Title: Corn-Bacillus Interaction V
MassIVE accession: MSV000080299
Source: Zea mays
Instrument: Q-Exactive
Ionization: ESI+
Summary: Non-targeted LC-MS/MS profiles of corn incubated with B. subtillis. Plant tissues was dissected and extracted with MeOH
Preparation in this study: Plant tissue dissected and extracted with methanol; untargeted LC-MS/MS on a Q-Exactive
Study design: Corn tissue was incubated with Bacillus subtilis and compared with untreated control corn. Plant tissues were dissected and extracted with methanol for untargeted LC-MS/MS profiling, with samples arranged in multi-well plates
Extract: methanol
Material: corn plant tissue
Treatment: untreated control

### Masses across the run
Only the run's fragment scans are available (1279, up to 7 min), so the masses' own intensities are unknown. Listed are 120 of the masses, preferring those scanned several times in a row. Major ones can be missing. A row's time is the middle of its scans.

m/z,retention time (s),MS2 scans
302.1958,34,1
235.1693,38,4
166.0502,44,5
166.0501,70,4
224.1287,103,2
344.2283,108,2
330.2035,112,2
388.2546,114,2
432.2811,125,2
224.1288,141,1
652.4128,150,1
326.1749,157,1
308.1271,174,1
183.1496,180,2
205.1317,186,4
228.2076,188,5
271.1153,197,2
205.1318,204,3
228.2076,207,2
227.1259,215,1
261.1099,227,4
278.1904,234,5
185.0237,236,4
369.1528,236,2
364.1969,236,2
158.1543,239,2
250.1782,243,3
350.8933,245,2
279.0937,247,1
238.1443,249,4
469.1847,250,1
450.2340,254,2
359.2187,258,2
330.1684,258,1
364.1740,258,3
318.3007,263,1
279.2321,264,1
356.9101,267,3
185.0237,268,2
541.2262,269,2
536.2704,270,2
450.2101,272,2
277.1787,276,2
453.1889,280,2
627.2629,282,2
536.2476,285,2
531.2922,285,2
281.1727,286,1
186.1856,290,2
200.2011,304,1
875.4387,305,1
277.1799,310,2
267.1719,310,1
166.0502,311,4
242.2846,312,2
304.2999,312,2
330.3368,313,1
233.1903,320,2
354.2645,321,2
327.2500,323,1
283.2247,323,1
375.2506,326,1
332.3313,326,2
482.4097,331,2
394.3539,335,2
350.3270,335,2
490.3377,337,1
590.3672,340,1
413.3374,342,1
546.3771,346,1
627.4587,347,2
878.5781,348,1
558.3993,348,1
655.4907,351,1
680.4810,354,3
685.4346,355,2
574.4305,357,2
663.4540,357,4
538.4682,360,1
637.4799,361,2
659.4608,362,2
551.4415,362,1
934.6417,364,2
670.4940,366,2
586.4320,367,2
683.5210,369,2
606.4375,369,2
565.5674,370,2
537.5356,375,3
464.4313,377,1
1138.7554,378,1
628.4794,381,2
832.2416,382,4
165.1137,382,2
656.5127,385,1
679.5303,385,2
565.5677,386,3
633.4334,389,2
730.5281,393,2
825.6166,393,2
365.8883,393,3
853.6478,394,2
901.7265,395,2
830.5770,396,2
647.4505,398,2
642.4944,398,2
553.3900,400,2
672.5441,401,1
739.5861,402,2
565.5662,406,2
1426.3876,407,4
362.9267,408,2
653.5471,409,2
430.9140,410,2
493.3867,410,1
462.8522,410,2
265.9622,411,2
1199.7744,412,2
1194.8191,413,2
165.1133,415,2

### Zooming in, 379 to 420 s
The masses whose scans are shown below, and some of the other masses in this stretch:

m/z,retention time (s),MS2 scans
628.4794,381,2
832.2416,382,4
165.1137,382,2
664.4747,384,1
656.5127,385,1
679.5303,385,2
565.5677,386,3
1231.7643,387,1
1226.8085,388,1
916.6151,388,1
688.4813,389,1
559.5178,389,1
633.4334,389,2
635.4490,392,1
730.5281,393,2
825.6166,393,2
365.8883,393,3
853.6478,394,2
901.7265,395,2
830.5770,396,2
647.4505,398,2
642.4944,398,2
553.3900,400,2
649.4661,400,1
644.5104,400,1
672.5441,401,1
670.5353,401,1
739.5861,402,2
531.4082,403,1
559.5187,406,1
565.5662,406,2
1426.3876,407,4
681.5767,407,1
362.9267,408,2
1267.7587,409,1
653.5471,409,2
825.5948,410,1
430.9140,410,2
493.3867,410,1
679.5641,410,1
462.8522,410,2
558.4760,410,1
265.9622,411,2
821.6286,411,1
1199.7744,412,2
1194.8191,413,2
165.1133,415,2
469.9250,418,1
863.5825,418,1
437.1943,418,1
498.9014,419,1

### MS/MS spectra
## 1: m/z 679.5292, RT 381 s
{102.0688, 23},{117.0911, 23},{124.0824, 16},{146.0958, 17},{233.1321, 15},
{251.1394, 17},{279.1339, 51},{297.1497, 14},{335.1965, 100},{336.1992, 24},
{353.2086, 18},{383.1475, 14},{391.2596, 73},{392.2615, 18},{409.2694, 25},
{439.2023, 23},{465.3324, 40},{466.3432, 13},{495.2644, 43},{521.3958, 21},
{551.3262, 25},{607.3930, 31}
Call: No confident formula. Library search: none.

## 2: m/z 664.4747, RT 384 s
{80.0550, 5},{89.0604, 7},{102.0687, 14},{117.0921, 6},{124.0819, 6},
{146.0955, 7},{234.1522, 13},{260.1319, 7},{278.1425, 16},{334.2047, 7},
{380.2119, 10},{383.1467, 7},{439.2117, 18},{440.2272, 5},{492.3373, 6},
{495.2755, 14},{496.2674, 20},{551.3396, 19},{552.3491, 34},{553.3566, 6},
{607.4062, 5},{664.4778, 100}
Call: No confident formula. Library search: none.

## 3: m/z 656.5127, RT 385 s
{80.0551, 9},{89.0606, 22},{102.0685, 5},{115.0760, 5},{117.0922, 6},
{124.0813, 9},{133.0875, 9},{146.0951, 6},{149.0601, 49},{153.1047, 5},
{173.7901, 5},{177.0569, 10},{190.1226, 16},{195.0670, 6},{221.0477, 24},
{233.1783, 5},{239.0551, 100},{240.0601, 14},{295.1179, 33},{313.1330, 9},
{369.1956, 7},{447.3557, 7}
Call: Ion formula probably C37H70NO8+. This scan alone may not settle the call.
Peak assignments: 115.0760: C6H11O2+; 117.0922: C6H13O2+; 149.0601: C9H9O2+; 190.1226: C12H16NO+; 239.0551: C11H11O6+; 295.1179: C15H19O6+

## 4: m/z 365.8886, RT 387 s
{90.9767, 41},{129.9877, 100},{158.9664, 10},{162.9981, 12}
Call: Reads as inorganic or metal-containing ion.

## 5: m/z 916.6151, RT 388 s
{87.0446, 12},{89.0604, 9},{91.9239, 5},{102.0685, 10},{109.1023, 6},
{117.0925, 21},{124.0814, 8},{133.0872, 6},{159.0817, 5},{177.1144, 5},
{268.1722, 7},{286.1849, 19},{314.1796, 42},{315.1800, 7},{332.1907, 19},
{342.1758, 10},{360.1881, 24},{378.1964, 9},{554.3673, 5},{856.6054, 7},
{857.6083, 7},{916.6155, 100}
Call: No confident formula. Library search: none.

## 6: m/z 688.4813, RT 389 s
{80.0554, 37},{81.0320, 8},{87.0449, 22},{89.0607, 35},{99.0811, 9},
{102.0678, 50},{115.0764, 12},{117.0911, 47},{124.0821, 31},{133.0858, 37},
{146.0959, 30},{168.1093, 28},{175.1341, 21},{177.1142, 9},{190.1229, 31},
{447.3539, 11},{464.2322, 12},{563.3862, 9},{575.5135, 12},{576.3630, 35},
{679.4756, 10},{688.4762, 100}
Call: No confident formula. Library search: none.

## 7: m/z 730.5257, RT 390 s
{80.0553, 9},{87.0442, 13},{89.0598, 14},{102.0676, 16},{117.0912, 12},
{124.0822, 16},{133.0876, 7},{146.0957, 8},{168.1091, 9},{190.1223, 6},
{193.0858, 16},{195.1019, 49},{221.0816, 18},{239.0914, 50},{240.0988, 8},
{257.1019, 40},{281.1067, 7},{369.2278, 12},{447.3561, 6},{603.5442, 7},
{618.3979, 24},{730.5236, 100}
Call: No confident formula. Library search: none.

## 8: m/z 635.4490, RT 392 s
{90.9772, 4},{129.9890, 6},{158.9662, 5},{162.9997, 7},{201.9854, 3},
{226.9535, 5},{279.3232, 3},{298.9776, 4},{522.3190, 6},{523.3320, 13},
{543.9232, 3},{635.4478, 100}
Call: Ion formula probably C35H64NaO8+. This scan alone may not settle the call.

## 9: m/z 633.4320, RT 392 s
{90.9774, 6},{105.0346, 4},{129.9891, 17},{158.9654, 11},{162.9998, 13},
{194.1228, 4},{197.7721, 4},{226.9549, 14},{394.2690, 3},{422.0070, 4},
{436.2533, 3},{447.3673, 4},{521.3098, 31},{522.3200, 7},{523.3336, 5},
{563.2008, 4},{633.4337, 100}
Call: Ion formula probably C35H62NaO8+. This scan alone may not settle the call.
Peak assignments: 105.0346: C7H5O+; 129.9891: C4H2O5+•; 162.9998: C6H4NaO4+; 447.3673: C25H51O6+; 521.3098: C27H46NaO8+; 522.3200: C27H47NaO8+•; 633.4337: C35H62NaO8+ (precursor)
Possible structures for C35H62O8 [M+Na]+ (probability): CCCCCCCCCCC(O)C1CCC(C(O)CCC(O)C2CCC(CCCCCC(O)CC3=CC(C)OC3=O)O2)O1 (0.07); CC=C(C)C(=O)OC(CC(=O)OCCCCCCCC)(CC(=O)OCCCCCCCC)C(=O)OCCCCCCCC (in silico) (0.03); other (0.90)

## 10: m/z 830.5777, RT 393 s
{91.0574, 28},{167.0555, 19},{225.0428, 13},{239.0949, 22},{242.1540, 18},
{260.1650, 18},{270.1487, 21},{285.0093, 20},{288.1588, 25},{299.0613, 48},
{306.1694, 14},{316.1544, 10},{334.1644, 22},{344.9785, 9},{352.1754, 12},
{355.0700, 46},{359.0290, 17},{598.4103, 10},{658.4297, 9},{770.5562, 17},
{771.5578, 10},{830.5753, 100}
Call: Losses from the precursor: C2H4O2 to 770.5562. No confident formula. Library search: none.

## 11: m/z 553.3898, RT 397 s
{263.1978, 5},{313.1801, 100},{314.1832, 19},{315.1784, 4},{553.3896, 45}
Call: Ion C30H58NaO5S+, likely [M+Na]+ of C30H58O5S; structure open.
Peak assignments: 263.1978: C15H28NaO2+; 313.1801: C15H30NaO3S+; 553.3896: C30H58NaO5S+ (precursor)
Possible structures for C30H58O5S [M+Na]+ (probability): Didodecyl 3,3'-sulphinylbispropionate, CCCCCCCCCCCCOC(=O)CC[S+]([O-])CCC(=O)OCCCCCCCCCCCC (0.37); other (0.63)

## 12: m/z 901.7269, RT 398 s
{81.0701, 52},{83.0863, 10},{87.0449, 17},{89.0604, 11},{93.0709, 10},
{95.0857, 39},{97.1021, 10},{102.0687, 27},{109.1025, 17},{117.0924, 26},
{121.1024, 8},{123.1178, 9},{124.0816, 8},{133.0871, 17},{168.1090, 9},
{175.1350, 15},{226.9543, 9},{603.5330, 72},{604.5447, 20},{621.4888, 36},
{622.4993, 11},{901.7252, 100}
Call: Ion formula probably C57H98NaO6+.
Peak assignments: 81.0701: C6H9+; 83.0863: C6H11+; 87.0449: C4H7O2+; 93.0709: C7H9+; 95.0857: C7H11+; 97.1021: C7H13+; 123.1178: C9H15+; 622.4993: C41H66O4+•; 901.7252: C57H98NaO6+ (precursor)

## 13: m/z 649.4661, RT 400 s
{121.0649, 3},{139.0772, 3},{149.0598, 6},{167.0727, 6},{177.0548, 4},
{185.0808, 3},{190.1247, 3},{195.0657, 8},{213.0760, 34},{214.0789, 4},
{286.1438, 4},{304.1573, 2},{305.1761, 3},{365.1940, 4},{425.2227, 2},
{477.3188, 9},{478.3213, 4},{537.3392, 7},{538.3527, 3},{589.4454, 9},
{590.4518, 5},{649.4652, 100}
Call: Ion C36H66NaO8+, likely [M+Na]+ of C36H66O8; structure open. This scan alone may not settle the call.
Peak assignments: 121.0649: C8H9O+; 149.0598: C9H9O2+; 177.0548: C10H9O3+; 185.0808: C9H13O4+; 195.0657: C10H11O4+; 213.0760: C10H13O5+; 305.1761: C18H25O4+; 365.1940: C18H30NaO6+; 477.3188: C26H46NaO6+; 537.3392: C28H50NaO8+; 589.4454: C34H62NaO6+ (loss of C2H4O2); 649.4652: C36H66NaO8+ (precursor)

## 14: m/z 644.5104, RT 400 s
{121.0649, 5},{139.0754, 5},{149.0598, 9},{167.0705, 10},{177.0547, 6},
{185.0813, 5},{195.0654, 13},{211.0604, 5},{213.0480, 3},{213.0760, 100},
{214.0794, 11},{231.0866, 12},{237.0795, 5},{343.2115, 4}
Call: Elutes with scan 13, and the two masses fit one molecule, C36H66O8, as [M+Na]+ there and [M+NH4]+ here. The ion is then C36H70NO8+.
Peak assignments: 121.0649: C8H9O+; 139.0754: C8H11O2+; 149.0598: C9H9O2+; 167.0705: C9H11O3+; 177.0547: C10H9O3+; 185.0813: C9H13O4+; 195.0654: C10H11O4+; 211.0604: C10H11O5+; 213.0760: C10H13O5+; 231.0866: C10H15O6+

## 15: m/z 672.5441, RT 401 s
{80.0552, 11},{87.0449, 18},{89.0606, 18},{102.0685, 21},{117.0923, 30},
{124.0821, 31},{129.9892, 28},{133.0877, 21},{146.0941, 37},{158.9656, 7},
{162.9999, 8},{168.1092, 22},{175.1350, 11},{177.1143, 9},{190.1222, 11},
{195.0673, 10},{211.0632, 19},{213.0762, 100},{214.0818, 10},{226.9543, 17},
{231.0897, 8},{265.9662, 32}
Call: Ion formula probably C38H74NO8+. The call may need more than this one scan.
Peak assignments: 87.0449: C4H7O2+; 129.9892: C4H2O5+•; 175.1350: C12H17N+•; 190.1222: C12H16NO+; 195.0673: C13H9NO+•; 213.0762: C10H13O5+

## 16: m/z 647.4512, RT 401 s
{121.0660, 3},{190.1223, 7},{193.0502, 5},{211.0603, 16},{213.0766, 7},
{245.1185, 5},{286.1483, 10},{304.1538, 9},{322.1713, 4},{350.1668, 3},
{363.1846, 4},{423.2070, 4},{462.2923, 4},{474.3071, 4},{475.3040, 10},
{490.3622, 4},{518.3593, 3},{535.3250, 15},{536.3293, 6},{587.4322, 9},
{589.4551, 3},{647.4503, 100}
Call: Ion C36H64NaO8+, likely [M+Na]+ of C36H64O8; structure open. This scan alone may not settle the call.
Peak assignments: 121.0660: C8H9O+; 193.0502: C10H9O4+; 211.0603: C10H11O5+; 213.0766: C10H13O5+; 245.1185: C15H17O3+; 475.3040: C26H44NaO6+; 518.3593: C29H51NaO6+•; 535.3250: C28H48NaO8+; 647.4503: C36H64NaO8+ (precursor)

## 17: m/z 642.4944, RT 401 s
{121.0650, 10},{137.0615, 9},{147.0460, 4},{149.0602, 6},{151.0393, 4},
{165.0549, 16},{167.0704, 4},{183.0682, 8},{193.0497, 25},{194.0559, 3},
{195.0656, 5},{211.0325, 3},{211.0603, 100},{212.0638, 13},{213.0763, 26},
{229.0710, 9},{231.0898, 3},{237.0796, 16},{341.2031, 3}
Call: Comes out with scan 16, and the two masses fit one molecule, C36H64O8, as [M+Na]+ there and [M+NH4]+ here. [M+NH4]+ of C36H64O8; a weak lead is 4,6-bis(tridecoxycarbonyl)cyclohexane-1,3-dicarboxylic acid, CCCCCCCCCCCCCOC(=O)C1CC(C(=O)OCCCCCCCCCCCCC)C(C(=O)O)CC1C(=O)O or something close to it. Likely class: Carboxylic acids and derivatives.
Peak assignments: 121.0650: C8H9O+; 149.0602: C9H9O2+; 151.0393: C8H7O3+; 165.0549: C9H9O3+; 167.0704: C9H11O3+; 193.0497: C10H9O4+; 195.0656: C10H11O4+; 211.0603: C10H11O5+; 213.0763: C10H13O5+; 229.0710: C10H13O6+

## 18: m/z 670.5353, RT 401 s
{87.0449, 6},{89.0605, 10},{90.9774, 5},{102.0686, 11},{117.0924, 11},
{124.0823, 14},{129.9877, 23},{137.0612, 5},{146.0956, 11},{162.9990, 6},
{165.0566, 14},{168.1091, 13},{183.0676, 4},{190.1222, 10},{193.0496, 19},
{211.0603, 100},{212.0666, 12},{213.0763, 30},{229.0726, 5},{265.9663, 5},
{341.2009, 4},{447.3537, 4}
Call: No confident formula. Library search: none.

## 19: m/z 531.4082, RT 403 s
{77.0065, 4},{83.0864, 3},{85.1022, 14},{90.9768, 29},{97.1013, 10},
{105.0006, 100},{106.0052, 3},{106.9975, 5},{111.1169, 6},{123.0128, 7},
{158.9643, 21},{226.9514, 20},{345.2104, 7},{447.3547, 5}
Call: Appears at about the same time as scan 11, and together they fit one molecule, C30H58O5S, as [M+Na]+ there and [M+H]+ here. The ion is then C30H59O5S+.
Peak assignments: 85.1022: C6H13+; 97.1013: C7H13+; 105.0006: C3H5O2S+; 106.9975: C2H3O5+; 111.1169: C8H15+; 345.2104: C18H33O4S+
Possible structures for C30H58O5S [M+H]+ (probability): Didodecyl 3,3'-sulphinylbispropionate, CCCCCCCCCCCCOC(=O)CC[S+]([O-])CCC(=O)OCCCCCCCCCCCC (0.20); CCCCCCCCCCCCOC(=O)CCSCC(O)C(=O)OCCCCCCCCCCCC (0.07); CCCCCCCCCCCCOC(=O)CCSCCC(=O)OCCCCCCCCCCCCO (in silico) (0.06); CCCCCCCCCCCCOC(=O)CCSCCC(=O)OCCCCCCC(O)CCCCC (0.05); other (0.62)

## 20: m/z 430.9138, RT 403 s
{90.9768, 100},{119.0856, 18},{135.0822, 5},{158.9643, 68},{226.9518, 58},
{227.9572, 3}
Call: Reads as salt cluster ion.

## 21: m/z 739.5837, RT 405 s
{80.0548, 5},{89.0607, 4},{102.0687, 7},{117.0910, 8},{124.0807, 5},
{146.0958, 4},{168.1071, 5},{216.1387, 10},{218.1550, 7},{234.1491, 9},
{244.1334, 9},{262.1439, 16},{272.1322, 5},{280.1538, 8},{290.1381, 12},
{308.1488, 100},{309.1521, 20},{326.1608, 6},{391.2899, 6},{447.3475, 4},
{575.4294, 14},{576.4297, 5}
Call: Formula candidates: C42H79N2O8+, score 0.32. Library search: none.

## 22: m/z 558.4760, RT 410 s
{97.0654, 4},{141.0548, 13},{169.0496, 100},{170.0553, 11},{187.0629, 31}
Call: Ion C32H64NO6+, likely [M+NH4]+ of C32H60O6; structure open.
Peak assignments: 141.0548: C7H9O3+; 169.0496: C8H9O4+

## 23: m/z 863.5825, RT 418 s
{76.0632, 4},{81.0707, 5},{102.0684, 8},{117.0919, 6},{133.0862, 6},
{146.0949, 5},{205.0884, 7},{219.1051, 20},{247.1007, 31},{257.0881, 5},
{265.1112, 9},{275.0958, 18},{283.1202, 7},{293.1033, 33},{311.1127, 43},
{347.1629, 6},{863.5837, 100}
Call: No confident formula. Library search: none.

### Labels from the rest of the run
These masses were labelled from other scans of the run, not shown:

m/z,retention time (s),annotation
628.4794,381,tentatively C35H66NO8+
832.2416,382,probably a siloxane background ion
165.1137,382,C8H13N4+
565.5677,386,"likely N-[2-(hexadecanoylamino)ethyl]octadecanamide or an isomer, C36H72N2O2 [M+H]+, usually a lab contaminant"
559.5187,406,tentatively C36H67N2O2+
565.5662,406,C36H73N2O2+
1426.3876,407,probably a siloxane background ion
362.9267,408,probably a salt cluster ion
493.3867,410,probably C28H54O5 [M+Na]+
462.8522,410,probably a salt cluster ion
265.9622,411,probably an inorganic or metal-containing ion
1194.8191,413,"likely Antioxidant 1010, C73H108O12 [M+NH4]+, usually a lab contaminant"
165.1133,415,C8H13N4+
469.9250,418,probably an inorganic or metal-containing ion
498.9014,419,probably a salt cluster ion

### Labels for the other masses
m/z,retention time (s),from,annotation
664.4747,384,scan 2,unassigned
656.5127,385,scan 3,tentatively C37H70NO8+
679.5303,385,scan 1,unassigned
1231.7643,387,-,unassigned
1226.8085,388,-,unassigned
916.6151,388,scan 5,unassigned
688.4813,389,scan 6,unassigned
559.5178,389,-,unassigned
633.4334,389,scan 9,tentatively C35H62NaO8+
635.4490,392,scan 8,tentatively C35H64NaO8+
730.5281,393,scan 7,unassigned
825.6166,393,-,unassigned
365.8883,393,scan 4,probably an inorganic or metal-containing ion
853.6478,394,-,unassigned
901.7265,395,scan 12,tentatively C57H98NaO6+
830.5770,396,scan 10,unassigned
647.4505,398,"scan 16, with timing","probably [M+Na]+ of the molecule that gives 642.4944 (C36H64O8), usually a lab contaminant"
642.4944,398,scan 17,"tentatively 4,6-bis(tridecoxycarbonyl)cyclohexane-1,3-dicarboxylic acid or an isomer, C36H64O8 [M+NH4]+, usually a lab contaminant"
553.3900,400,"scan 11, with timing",probably [M+Na]+ of the molecule that gives 531.4082 (C30H58O5S)
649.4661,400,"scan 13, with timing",probably [M+Na]+ of the molecule that gives 644.5104 (C36H66O8)
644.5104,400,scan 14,probably C36H66O8 [M+NH4]+
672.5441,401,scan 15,tentatively C38H74NO8+
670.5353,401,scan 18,unassigned
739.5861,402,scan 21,unassigned
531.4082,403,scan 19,probably C30H58O5S [M+H]+
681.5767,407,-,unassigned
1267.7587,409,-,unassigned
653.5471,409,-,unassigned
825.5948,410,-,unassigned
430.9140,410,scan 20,probably a salt cluster ion
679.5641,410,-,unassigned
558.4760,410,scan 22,probably C32H60O6 [M+NH4]+
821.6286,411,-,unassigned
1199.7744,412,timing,"probably [M+Na]+ of the molecule that gives 1194.8191 (likely Antioxidant 1010), usually a lab contaminant"
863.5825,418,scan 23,unassigned
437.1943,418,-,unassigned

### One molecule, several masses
- At 398 s, 2 masses probably come from one molecule, tentatively 4,6-bis(tridecoxycarbonyl)cyclohexane-1,3-dicarboxylic acid or an isomer (C36H64O8), usually a lab contaminant: 642.4944 [M+NH4]+ and 647.4505 [M+Na]+.
- At 400 s, 2 masses probably come from one molecule, C36H66O8: 644.5104 [M+NH4]+ and 649.4661 [M+Na]+.
- At 403 s, 2 masses probably come from one molecule, C30H58O5S: 531.4082 [M+H]+ and 553.3900 [M+Na]+.
- At 413 s, 2 masses probably come from one molecule, likely Antioxidant 1010 (C73H108O12), usually a lab contaminant: 1194.8191 [M+NH4]+ and 1199.7744 [M+Na]+.